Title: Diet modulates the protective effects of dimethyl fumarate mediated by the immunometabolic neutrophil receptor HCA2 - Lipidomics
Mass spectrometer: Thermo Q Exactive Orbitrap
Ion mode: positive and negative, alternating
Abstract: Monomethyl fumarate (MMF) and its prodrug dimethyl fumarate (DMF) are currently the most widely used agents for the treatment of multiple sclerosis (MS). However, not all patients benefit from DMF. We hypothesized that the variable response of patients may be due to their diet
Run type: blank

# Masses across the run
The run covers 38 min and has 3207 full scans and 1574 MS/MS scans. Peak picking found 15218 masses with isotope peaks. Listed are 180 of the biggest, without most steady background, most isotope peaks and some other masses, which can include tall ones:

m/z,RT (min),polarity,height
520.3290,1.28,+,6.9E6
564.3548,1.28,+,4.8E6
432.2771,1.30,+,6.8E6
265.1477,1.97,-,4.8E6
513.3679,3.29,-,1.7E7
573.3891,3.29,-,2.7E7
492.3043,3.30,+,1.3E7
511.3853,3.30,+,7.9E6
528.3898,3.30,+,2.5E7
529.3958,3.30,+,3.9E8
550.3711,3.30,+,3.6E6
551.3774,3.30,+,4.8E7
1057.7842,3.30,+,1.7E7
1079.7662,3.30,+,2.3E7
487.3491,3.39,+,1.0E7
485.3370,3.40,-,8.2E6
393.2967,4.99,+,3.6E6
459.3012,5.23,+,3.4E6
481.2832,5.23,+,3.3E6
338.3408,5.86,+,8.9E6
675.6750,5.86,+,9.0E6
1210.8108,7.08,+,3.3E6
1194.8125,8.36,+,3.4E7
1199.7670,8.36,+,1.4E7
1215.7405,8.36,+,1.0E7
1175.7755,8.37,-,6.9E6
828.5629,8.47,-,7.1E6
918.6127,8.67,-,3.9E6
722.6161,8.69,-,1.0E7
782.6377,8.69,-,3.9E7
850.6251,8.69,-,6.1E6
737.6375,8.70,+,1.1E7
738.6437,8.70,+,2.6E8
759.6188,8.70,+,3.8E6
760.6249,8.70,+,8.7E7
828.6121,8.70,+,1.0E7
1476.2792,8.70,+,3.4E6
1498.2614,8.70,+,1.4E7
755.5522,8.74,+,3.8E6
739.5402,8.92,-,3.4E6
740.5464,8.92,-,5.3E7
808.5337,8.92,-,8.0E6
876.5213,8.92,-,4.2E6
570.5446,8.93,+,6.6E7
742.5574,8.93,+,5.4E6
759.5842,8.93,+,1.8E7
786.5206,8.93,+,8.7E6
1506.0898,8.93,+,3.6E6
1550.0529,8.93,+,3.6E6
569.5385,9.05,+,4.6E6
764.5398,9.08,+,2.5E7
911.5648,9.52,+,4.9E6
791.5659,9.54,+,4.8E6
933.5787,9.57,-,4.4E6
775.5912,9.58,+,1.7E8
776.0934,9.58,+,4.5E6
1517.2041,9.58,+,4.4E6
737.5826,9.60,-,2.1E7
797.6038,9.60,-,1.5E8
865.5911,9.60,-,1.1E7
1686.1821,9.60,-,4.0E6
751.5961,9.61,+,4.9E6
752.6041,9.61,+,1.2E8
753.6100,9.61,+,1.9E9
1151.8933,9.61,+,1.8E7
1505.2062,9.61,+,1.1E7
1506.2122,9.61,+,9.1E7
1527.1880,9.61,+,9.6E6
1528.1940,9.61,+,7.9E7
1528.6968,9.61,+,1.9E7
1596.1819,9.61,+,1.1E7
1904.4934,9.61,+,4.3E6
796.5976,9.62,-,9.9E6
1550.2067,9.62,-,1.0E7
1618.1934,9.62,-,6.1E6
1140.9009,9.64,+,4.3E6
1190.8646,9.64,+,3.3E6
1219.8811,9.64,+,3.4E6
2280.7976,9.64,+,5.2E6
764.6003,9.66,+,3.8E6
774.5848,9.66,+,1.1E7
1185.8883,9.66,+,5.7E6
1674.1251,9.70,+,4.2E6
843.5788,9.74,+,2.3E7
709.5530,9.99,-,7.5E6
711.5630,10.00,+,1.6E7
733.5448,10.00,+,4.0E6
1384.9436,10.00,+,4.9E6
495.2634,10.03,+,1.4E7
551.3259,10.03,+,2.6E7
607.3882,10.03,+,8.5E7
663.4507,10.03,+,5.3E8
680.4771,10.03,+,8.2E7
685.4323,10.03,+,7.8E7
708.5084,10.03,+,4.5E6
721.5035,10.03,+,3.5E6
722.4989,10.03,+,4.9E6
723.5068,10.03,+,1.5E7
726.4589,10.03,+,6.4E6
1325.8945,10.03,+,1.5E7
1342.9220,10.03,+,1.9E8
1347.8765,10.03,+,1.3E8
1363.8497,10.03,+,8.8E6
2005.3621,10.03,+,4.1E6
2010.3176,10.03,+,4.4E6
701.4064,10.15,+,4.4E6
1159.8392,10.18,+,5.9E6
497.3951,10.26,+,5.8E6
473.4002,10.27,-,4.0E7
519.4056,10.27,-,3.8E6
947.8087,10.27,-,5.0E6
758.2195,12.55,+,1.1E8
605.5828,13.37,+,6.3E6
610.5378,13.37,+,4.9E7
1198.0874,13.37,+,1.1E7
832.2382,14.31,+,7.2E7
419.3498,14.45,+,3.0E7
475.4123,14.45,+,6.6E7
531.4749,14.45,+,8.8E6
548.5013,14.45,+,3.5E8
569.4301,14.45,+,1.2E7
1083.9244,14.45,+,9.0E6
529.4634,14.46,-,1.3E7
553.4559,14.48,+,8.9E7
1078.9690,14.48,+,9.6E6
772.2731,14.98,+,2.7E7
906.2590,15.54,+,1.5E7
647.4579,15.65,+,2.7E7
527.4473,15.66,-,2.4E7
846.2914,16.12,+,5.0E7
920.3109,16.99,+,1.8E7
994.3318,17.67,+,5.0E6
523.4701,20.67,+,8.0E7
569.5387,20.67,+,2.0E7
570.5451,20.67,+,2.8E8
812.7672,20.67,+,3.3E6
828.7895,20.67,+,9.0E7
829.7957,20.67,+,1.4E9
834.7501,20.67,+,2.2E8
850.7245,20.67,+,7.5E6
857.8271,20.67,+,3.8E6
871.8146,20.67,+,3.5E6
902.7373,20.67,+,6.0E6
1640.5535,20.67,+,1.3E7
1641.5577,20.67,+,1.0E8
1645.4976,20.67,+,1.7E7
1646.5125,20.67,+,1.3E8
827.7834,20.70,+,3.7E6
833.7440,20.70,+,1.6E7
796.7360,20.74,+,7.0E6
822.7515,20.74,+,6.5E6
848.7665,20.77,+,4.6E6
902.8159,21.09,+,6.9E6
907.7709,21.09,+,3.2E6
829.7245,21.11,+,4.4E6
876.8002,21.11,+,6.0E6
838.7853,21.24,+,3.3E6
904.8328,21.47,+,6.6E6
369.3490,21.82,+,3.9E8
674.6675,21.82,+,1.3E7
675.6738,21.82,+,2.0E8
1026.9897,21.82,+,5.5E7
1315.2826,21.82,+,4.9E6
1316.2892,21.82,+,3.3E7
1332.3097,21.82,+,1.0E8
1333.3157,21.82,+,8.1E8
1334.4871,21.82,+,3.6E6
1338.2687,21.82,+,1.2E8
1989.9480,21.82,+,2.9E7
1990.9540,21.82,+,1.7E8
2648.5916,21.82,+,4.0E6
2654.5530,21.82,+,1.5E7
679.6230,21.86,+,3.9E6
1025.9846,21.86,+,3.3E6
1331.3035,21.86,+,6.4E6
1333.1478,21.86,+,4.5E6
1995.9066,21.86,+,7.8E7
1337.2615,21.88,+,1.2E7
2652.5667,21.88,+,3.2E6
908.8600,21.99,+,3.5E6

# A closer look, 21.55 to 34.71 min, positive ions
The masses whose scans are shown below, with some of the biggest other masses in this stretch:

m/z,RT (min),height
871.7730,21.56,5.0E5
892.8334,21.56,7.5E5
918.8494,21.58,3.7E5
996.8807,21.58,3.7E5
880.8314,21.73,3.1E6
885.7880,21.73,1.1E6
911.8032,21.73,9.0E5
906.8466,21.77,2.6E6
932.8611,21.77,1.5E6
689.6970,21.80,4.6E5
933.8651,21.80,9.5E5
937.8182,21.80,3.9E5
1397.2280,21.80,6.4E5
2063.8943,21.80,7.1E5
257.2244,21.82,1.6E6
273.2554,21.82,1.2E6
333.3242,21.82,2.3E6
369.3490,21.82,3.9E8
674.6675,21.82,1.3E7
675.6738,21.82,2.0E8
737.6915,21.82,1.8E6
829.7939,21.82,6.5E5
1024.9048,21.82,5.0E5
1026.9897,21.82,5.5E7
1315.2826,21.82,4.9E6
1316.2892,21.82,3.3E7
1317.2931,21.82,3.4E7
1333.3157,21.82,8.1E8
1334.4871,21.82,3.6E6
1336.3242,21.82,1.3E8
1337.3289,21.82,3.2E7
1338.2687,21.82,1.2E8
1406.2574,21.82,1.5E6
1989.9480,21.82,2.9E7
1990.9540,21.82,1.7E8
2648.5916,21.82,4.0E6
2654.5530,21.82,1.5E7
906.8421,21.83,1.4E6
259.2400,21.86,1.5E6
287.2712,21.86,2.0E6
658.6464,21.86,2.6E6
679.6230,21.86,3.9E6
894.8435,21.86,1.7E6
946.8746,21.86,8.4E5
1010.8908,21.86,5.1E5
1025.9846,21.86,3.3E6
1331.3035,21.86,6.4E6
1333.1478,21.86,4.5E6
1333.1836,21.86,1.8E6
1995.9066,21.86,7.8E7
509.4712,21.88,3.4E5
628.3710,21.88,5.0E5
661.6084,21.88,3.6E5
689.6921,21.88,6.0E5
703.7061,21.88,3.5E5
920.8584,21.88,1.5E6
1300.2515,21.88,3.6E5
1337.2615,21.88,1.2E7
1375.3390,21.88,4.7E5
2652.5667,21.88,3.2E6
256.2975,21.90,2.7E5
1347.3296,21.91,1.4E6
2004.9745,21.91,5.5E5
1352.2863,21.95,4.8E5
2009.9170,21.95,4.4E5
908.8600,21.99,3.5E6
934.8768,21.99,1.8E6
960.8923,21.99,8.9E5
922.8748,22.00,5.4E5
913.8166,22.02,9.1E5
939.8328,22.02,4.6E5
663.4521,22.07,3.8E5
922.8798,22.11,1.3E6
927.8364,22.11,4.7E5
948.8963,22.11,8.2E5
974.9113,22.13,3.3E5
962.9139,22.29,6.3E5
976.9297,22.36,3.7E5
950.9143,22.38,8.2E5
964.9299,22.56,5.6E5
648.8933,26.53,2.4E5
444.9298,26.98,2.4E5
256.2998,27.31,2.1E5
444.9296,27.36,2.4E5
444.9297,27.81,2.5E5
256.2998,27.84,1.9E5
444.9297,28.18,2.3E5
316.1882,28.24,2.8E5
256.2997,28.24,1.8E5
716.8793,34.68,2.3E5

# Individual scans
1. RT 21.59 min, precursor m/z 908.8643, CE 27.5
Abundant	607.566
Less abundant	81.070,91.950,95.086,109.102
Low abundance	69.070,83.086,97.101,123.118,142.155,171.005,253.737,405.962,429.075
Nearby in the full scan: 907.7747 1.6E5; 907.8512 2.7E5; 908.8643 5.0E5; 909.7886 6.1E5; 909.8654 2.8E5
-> triacylglycerol; TG 54:0; C57H110O6; [M+NH4]+. Only the total of carbons and double bonds is known.
Peak assignments:
607.566 = C39H75O4+
123.118 = C9H15+
109.102 = C8H13+
97.101 = C7H13+
95.086 = C7H11+
83.086 = C6H11+
81.070 = C6H9+
69.070 = C5H9+

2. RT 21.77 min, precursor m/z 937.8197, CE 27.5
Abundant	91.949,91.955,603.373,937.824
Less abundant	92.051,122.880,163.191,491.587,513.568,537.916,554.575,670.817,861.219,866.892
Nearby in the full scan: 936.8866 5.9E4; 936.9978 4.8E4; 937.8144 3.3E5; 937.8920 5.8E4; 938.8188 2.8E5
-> Tentative composition C59H110NaO6+. This scan alone may not settle the call. Much of the strong signal is not assigned to this ion.

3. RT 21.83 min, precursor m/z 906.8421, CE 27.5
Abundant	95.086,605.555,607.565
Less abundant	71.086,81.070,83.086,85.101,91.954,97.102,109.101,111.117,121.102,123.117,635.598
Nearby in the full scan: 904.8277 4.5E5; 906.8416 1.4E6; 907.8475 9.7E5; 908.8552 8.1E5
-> Tentative composition C57H112NO6+. Estimated probability 0.85. Class: Glycerolipids.
Peak assignments:
635.598 = C41H79O4+
607.565 = C39H75O4+
605.555 = C39H73O4+
123.117 = C9H15+
121.102 = C9H13+
111.117 = C8H15+
109.101 = C8H13+
97.102 = C7H13+
95.086 = C7H11+
85.101 = C6H13+
83.086 = C6H11+
81.070 = C6H9+
71.086 = C5H11+

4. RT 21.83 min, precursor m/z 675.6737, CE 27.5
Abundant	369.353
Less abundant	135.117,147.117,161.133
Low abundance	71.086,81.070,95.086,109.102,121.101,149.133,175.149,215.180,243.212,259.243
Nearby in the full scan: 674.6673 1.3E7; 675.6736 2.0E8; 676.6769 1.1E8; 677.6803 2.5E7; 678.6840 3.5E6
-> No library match. Formula candidates: C44H87N2O2+, score 0.36; C49H87+, score 0.25.

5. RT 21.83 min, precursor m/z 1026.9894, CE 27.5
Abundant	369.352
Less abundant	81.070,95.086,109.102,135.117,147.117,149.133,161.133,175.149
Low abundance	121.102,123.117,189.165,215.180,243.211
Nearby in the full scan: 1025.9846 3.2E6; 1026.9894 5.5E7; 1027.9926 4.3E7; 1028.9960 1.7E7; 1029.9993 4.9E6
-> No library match. No formula scored well.

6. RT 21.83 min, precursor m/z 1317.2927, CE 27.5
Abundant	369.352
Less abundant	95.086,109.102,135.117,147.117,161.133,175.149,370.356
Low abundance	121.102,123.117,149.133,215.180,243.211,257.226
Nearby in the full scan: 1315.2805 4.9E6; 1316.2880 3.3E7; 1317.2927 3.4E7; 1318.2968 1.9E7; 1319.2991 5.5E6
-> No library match. No formula scored well.

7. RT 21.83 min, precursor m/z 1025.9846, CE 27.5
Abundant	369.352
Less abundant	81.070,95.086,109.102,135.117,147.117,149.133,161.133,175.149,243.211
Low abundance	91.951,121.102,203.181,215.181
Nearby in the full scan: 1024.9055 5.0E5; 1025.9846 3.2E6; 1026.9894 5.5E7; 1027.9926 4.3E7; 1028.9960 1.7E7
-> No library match. No formula scored well.

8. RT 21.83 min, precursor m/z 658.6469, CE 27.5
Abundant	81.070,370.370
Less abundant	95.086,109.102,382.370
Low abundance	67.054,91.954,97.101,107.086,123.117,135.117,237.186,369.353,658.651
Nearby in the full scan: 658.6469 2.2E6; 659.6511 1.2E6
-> Tentative composition C44H84NO2+. The call may need more than this one scan. Estimated probability 0.78.
Peak assignments:
658.651 = C44H84NO2+ precursor
382.370 = C24H48NO2+
370.370 = C23H48NO2+
237.186 = C15H25O2+
135.117 = C10H15+
123.117 = C9H15+
109.102 = C8H13+
107.086 = C8H11+
97.101 = C7H13+
95.086 = C7H11+
81.070 = C6H9+
67.054 = C5H7+

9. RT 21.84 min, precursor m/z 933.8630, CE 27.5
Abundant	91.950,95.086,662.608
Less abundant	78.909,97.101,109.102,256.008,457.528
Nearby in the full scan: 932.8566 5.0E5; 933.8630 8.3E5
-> Tentative composition C59H114NO6+. What was isolated is the M+1 isotope of that ion.

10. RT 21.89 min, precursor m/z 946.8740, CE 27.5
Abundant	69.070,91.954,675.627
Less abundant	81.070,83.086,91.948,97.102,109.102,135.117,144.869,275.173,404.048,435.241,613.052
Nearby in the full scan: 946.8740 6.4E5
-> Tentative composition C60H116NO6+. Estimated probability 0.71.
Peak assignments:
675.627 = C44H83O4+
135.117 = C10H15+
109.102 = C8H13+
97.102 = C7H13+
83.086 = C6H11+
81.070 = C6H9+
69.070 = C5H9+

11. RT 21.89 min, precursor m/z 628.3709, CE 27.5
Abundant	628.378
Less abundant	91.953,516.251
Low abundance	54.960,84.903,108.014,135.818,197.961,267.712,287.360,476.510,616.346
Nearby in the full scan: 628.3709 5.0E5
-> Tentative composition C38H50N3O5+. This scan alone may not settle the call. Much of the strong signal is not assigned to this ion.

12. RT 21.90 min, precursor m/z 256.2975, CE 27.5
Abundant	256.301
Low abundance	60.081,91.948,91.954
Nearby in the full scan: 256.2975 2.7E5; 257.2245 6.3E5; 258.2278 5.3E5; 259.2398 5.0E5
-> Likely Trimethyltetradecylammonium, CCCCCCCCCCCCCC[N+](C)(C)C or a close isomer (C17H38N, [M]+). Estimated probability 0.74. Class: Organonitrogen compounds.
Peak assignments:
256.301 = C17H38N+ precursor
60.081 = C3H10N+
Ranked candidates for C17H38N [M]+:
Trimethyltetradecylammonium, CCCCCCCCCCCCCC[N+](C)(C)C, p=0.40
none of these, p=0.60

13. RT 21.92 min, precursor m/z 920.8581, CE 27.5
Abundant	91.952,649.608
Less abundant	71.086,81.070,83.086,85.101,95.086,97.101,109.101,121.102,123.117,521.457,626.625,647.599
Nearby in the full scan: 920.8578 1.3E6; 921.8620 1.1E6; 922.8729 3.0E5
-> Ion formula C58H114NO6+; adduct and structure open. Estimated probability 0.98. Class: Glycerolipids.
Peak assignments:
649.608 = C42H81O4+
647.599 = C42H79O4+
521.457 = C33H61O4+
123.117 = C9H15+
121.102 = C9H13+
109.101 = C8H13+
97.101 = C7H13+
95.086 = C7H11+
85.101 = C6H13+
83.086 = C6H11+
81.070 = C6H9+
71.086 = C5H11+

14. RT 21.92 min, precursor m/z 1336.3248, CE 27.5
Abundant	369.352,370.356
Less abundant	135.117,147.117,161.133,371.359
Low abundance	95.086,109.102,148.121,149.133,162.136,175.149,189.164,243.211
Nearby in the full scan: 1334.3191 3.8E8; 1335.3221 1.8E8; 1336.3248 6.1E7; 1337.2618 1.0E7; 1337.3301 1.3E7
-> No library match. No formula scored well.

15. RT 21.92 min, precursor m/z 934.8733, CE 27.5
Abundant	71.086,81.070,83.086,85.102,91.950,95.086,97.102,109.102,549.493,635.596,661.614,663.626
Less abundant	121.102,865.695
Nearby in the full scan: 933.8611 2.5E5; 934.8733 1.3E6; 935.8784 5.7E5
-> Ion formula C59H116NO6+; adduct and structure open. Estimated probability 1.00. Class: Glycerolipids.
Peak assignments:
663.626 = C43H83O4+
661.614 = C43H81O4+
635.596 = C41H79O4+
549.493 = C35H65O4+
121.102 = C9H13+
109.102 = C8H13+
97.102 = C7H13+
95.086 = C7H11+
85.102 = C6H13+
83.086 = C6H11+
81.070 = C6H9+
71.086 = C5H11+

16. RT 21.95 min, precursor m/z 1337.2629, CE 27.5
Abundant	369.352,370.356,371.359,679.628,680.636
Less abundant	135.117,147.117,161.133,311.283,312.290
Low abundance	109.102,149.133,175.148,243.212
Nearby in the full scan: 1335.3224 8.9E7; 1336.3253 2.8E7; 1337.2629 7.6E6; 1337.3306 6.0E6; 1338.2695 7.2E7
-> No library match. No formula scored well.

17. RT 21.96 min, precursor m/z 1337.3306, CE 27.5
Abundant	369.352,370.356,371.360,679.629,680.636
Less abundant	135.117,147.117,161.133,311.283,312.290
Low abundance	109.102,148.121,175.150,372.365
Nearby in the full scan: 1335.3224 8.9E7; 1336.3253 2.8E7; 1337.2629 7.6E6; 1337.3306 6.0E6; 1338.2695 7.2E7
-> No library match. No formula scored well. The spectrum may be mixed.

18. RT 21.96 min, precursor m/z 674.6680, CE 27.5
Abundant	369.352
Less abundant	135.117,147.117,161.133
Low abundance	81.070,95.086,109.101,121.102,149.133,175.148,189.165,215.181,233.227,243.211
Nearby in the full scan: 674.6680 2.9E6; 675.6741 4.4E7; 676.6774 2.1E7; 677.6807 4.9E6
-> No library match. No formula scored well.

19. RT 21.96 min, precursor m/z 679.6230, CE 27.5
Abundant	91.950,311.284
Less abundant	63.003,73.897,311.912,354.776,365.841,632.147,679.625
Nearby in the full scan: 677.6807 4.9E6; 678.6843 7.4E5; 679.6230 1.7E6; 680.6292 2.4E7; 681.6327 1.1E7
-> Reads as inorganic or metal-containing ion. Estimated probability 0.65.

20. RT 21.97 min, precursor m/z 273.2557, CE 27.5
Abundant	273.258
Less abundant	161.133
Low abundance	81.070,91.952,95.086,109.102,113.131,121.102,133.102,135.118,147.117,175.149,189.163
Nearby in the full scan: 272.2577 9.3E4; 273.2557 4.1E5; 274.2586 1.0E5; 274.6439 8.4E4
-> Tentative composition C20H33+. Estimated probability 0.74.
Peak assignments:
273.258 = C20H33+ precursor
189.163 = C14H21+ (loss of C6H12)
175.149 = C13H19+ (loss of C7H14)
161.133 = C12H17+
147.117 = C11H15+
135.118 = C10H15+
133.102 = C10H13+
121.102 = C9H13+
109.102 = C8H13+
95.086 = C7H11+
81.070 = C6H9+
Ranked candidates for C20H32 [M+H]+:
alpha-camphorene, C=C(CCC=C(C)C)C1CC=C(CCC=C(C)C)CC1, p=0.13
Spiroalbatene, CC1=CCC2C3C(C(C)C)CCC(C)C34CCC2(C)C14, p=0.05
CC1=CCC23CCC4C(C)(C)CCCC4(C)C2CCC13, p=0.04
none of these, p=0.78

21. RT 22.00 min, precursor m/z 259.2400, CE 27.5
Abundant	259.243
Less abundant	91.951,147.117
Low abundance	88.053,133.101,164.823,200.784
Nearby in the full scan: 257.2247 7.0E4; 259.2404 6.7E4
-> Tentative composition C19H31+. This scan alone may not settle the call.

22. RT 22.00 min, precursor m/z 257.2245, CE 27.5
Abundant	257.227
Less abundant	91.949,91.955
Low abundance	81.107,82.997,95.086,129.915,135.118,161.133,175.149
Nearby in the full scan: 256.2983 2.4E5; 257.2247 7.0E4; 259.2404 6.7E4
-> Ion formula C19H29+; adduct and structure open. This scan alone may not settle the call.

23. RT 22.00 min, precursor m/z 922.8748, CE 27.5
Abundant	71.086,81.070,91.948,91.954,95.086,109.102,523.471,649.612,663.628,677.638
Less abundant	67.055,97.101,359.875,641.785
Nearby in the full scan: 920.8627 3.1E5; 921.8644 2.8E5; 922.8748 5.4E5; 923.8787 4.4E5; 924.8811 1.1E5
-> Ion formula C58H116NO6+; adduct and structure open. Estimated probability 1.00. Class: Glycerolipids.
Peak assignments:
663.628 = C43H83O4+
649.612 = C42H81O4+
523.471 = C33H63O4+
109.102 = C8H13+
97.101 = C7H13+
95.086 = C7H11+
81.070 = C6H9+
71.086 = C5H11+
67.055 = C5H7+

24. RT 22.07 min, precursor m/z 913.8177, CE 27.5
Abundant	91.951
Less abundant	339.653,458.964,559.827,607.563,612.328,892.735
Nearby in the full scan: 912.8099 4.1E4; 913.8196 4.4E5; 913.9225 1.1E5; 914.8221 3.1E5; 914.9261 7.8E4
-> This mass peaks at the same time as that of scan 1, and the two masses fit one molecule, C57H110O6, as [M+NH4]+ there and [M+Na]+ here. So this ion is probably C57H110NaO6+.

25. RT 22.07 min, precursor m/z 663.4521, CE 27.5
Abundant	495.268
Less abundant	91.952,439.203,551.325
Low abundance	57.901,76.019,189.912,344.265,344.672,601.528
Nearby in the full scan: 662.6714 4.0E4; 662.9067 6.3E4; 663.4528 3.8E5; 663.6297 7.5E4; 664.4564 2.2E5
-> [M+H]+ of C42H63O4P, probably Tris(2,4-di-tert-butylphenyl)phosphate, CC(C)(C)c1ccc(OP(=O)(Oc2ccc(C(C)(C)C)cc2C(C)(C)C)Oc2ccc(C(C)(C)C)cc2C(C)(C)C)c(C(C)(C)C)c1. Estimated probability 0.75.
Peak assignments:
551.325 = C34H48O4P+
495.268 = C30H40O4P+
439.203 = C26H32O4P+
Ranked candidates for C42H63O4P [M+H]+:
Tris(2,4-di-tert-butylphenyl)phosphate, CC(C)(C)c1ccc(OP(=O)(Oc2ccc(C(C)(C)C)cc2C(C)(C)C)Oc2ccc(C(C)(C)C)cc2C(C)(C)C)c(C(C)(C)C)c1, p=0.75
tris(3,5-ditert-butylphenyl) phosphate, CC(C)(C)c1cc(OP(=O)(Oc2cc(C(C)(C)C)cc(C(C)(C)C)c2)Oc2cc(C(C)(C)C)cc(C(C)(C)C)c2)cc(C(C)(C)C)c1, p=0.04
none of these, p=0.21

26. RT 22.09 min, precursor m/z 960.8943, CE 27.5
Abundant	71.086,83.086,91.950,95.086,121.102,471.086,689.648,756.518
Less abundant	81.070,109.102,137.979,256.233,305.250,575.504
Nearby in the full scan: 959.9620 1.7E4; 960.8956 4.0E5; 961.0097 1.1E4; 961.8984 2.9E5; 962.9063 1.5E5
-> Tentative composition C61H118NO6+.
Peak assignments:
689.648 = C45H85O4+
575.504 = C37H67O4+
305.250 = C20H33O2+
121.102 = C9H13+
109.102 = C8H13+
95.086 = C7H11+
83.086 = C6H11+
81.070 = C6H9+
71.086 = C5H11+

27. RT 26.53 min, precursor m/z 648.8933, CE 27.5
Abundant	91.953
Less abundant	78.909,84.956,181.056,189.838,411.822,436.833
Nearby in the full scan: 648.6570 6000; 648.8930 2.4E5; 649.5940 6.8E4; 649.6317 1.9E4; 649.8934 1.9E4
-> Reads as inorganic or metal-containing ion. Estimated probability 0.65.

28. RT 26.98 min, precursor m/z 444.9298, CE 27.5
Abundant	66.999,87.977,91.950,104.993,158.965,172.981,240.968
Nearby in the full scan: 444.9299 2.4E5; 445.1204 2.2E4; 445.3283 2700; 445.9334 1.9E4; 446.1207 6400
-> Reads as inorganic or metal-containing ion. Estimated probability 0.65.

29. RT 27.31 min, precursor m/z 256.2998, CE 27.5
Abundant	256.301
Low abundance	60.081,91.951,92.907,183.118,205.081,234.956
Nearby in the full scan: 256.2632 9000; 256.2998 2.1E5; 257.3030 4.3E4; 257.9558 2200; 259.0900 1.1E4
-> Tentative composition C17H38N+.

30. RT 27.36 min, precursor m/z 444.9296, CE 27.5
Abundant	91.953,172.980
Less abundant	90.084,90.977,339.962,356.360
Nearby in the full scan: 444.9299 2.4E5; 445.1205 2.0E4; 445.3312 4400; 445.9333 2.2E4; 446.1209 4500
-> Reads as inorganic or metal-containing ion. Estimated probability 0.65.

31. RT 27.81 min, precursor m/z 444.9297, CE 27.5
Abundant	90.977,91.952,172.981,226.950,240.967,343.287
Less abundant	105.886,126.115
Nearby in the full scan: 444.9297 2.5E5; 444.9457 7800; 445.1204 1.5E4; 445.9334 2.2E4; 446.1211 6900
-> Reads as inorganic or metal-containing ion. Estimated probability 0.80.

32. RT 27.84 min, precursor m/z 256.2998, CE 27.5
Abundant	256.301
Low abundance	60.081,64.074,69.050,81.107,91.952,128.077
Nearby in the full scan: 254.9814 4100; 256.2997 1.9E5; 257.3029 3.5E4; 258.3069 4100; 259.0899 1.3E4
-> Ion formula C17H38N+; adduct and structure open.

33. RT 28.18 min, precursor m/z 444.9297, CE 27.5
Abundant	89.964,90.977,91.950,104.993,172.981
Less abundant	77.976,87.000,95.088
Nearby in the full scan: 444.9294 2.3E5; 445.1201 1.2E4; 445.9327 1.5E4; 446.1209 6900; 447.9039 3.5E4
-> Reads as inorganic or metal-containing ion. Estimated probability 0.65.

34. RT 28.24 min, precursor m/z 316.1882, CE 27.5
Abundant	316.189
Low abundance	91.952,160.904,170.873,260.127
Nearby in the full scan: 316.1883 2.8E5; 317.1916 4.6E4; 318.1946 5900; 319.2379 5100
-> Tentative composition C17H27NNaO3+. This scan alone may not settle the call.

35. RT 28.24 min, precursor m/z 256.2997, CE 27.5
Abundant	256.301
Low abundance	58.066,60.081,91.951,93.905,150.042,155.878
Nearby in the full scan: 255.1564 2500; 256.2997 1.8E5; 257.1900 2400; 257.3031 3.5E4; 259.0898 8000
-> Ion formula C17H38N+; adduct and structure open. This scan alone may not settle the call.

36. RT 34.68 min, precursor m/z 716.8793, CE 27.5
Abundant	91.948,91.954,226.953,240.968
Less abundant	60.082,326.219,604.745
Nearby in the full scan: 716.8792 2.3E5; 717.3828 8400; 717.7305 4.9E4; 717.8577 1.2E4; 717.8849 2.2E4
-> Probably not a sample metabolite as such: salt cluster ion, C11H12O20Na11+. Estimated probability 0.66.

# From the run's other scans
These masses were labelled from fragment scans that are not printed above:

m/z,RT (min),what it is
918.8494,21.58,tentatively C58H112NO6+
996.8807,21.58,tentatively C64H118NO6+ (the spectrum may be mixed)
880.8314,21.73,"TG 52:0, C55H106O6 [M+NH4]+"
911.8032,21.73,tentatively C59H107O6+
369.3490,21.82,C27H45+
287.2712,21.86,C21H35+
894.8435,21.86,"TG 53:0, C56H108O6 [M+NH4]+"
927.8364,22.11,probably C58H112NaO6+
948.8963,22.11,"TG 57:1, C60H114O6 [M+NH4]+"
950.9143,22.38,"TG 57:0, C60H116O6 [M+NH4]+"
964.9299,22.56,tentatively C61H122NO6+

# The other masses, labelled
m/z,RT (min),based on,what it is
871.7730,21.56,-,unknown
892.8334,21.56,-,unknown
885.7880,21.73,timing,probably [M+Na]+ of the molecule that gives 880.8314 (TG 52:0)
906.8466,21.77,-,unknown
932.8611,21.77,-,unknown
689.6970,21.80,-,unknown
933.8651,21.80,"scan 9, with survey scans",probably an isotope peak of 932.8611
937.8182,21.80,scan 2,tentatively C59H110NaO6+ (the spectrum may be mixed)
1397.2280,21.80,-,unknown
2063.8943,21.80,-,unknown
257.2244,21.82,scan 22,probably C19H29+
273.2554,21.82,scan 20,tentatively C20H33+
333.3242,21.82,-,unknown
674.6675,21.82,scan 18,unknown
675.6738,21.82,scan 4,unknown
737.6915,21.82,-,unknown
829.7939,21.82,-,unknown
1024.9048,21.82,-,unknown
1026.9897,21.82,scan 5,unknown
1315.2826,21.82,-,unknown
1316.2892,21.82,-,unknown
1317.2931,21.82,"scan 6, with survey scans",probably an isotope peak of 1316.2892
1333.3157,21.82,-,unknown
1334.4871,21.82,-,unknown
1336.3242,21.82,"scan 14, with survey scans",probably an isotope peak of 1333.3157
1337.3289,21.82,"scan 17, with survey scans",probably an isotope peak of 1333.3157
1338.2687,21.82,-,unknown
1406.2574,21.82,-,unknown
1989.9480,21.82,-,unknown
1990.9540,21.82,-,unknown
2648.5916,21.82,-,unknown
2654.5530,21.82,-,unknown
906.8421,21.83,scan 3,tentatively C57H112NO6+
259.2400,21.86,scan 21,tentatively C19H31+
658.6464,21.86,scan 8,tentatively C44H84NO2+
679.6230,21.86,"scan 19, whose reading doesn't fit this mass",unknown
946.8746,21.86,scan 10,tentatively C60H116NO6+
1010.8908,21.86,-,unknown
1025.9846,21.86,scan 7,unknown
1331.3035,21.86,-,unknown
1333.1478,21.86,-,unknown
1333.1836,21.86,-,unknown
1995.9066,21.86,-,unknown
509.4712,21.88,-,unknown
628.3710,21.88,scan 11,tentatively C38H50N3O5+ (the spectrum may be mixed)
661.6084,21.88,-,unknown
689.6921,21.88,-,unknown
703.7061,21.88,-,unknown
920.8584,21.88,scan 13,C58H114NO6+
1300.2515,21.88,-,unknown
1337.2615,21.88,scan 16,unknown
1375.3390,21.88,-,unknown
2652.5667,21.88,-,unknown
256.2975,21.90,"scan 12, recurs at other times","likely Trimethyltetradecylammonium or an isomer, C17H38N [M]+, usually a lab contaminant (perhaps background, or a peak's tail)"
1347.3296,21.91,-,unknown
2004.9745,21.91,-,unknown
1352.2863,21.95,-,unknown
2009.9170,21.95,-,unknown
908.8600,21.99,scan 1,"TG 54:0, C57H110O6 [M+NH4]+"
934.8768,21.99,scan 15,C59H116NO6+
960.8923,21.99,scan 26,tentatively C61H118NO6+
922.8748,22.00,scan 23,C58H116NO6+
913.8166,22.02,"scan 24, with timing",probably [M+Na]+ of the molecule that gives 908.8600 (TG 54:0)
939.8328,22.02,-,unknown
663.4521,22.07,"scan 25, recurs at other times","likely Tris(2,4-di-tert-butylphenyl)phosphate, C42H63O4P [M+H]+, usually a lab contaminant (perhaps background, or a peak's tail)"
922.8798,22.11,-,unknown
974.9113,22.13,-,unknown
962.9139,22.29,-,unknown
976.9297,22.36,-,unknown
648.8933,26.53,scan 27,probably an inorganic or metal-containing ion
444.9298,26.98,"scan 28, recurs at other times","probably an inorganic or metal-containing ion (perhaps background, or a peak's tail)"
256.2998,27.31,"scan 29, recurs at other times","tentatively C17H38N+ (perhaps background, or a peak's tail)"
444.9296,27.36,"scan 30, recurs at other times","probably an inorganic or metal-containing ion (perhaps background, or a peak's tail)"
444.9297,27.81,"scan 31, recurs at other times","probably an inorganic or metal-containing ion (perhaps background, or a peak's tail)"
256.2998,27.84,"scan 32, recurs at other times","probably C17H38N+ (perhaps background, or a peak's tail)"
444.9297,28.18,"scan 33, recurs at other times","probably an inorganic or metal-containing ion (perhaps background, or a peak's tail)"
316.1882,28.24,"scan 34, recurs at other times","tentatively C17H27NNaO3+ (perhaps background, or a peak's tail)"
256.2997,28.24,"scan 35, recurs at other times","probably C17H38N+ (perhaps background, or a peak's tail)"
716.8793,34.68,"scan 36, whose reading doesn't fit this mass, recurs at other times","unknown (perhaps background, or a peak's tail)"

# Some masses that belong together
- At 21.73 min, 2 masses probably come from one molecule, TG 52:0 (C55H106O6): 880.8314 [M+NH4]+ and 885.7880 [M+Na]+.
- At 21.99 min, 2 masses probably come from one molecule, TG 54:0 (C57H110O6): 908.8600 [M+NH4]+ and 913.8166 [M+Na]+.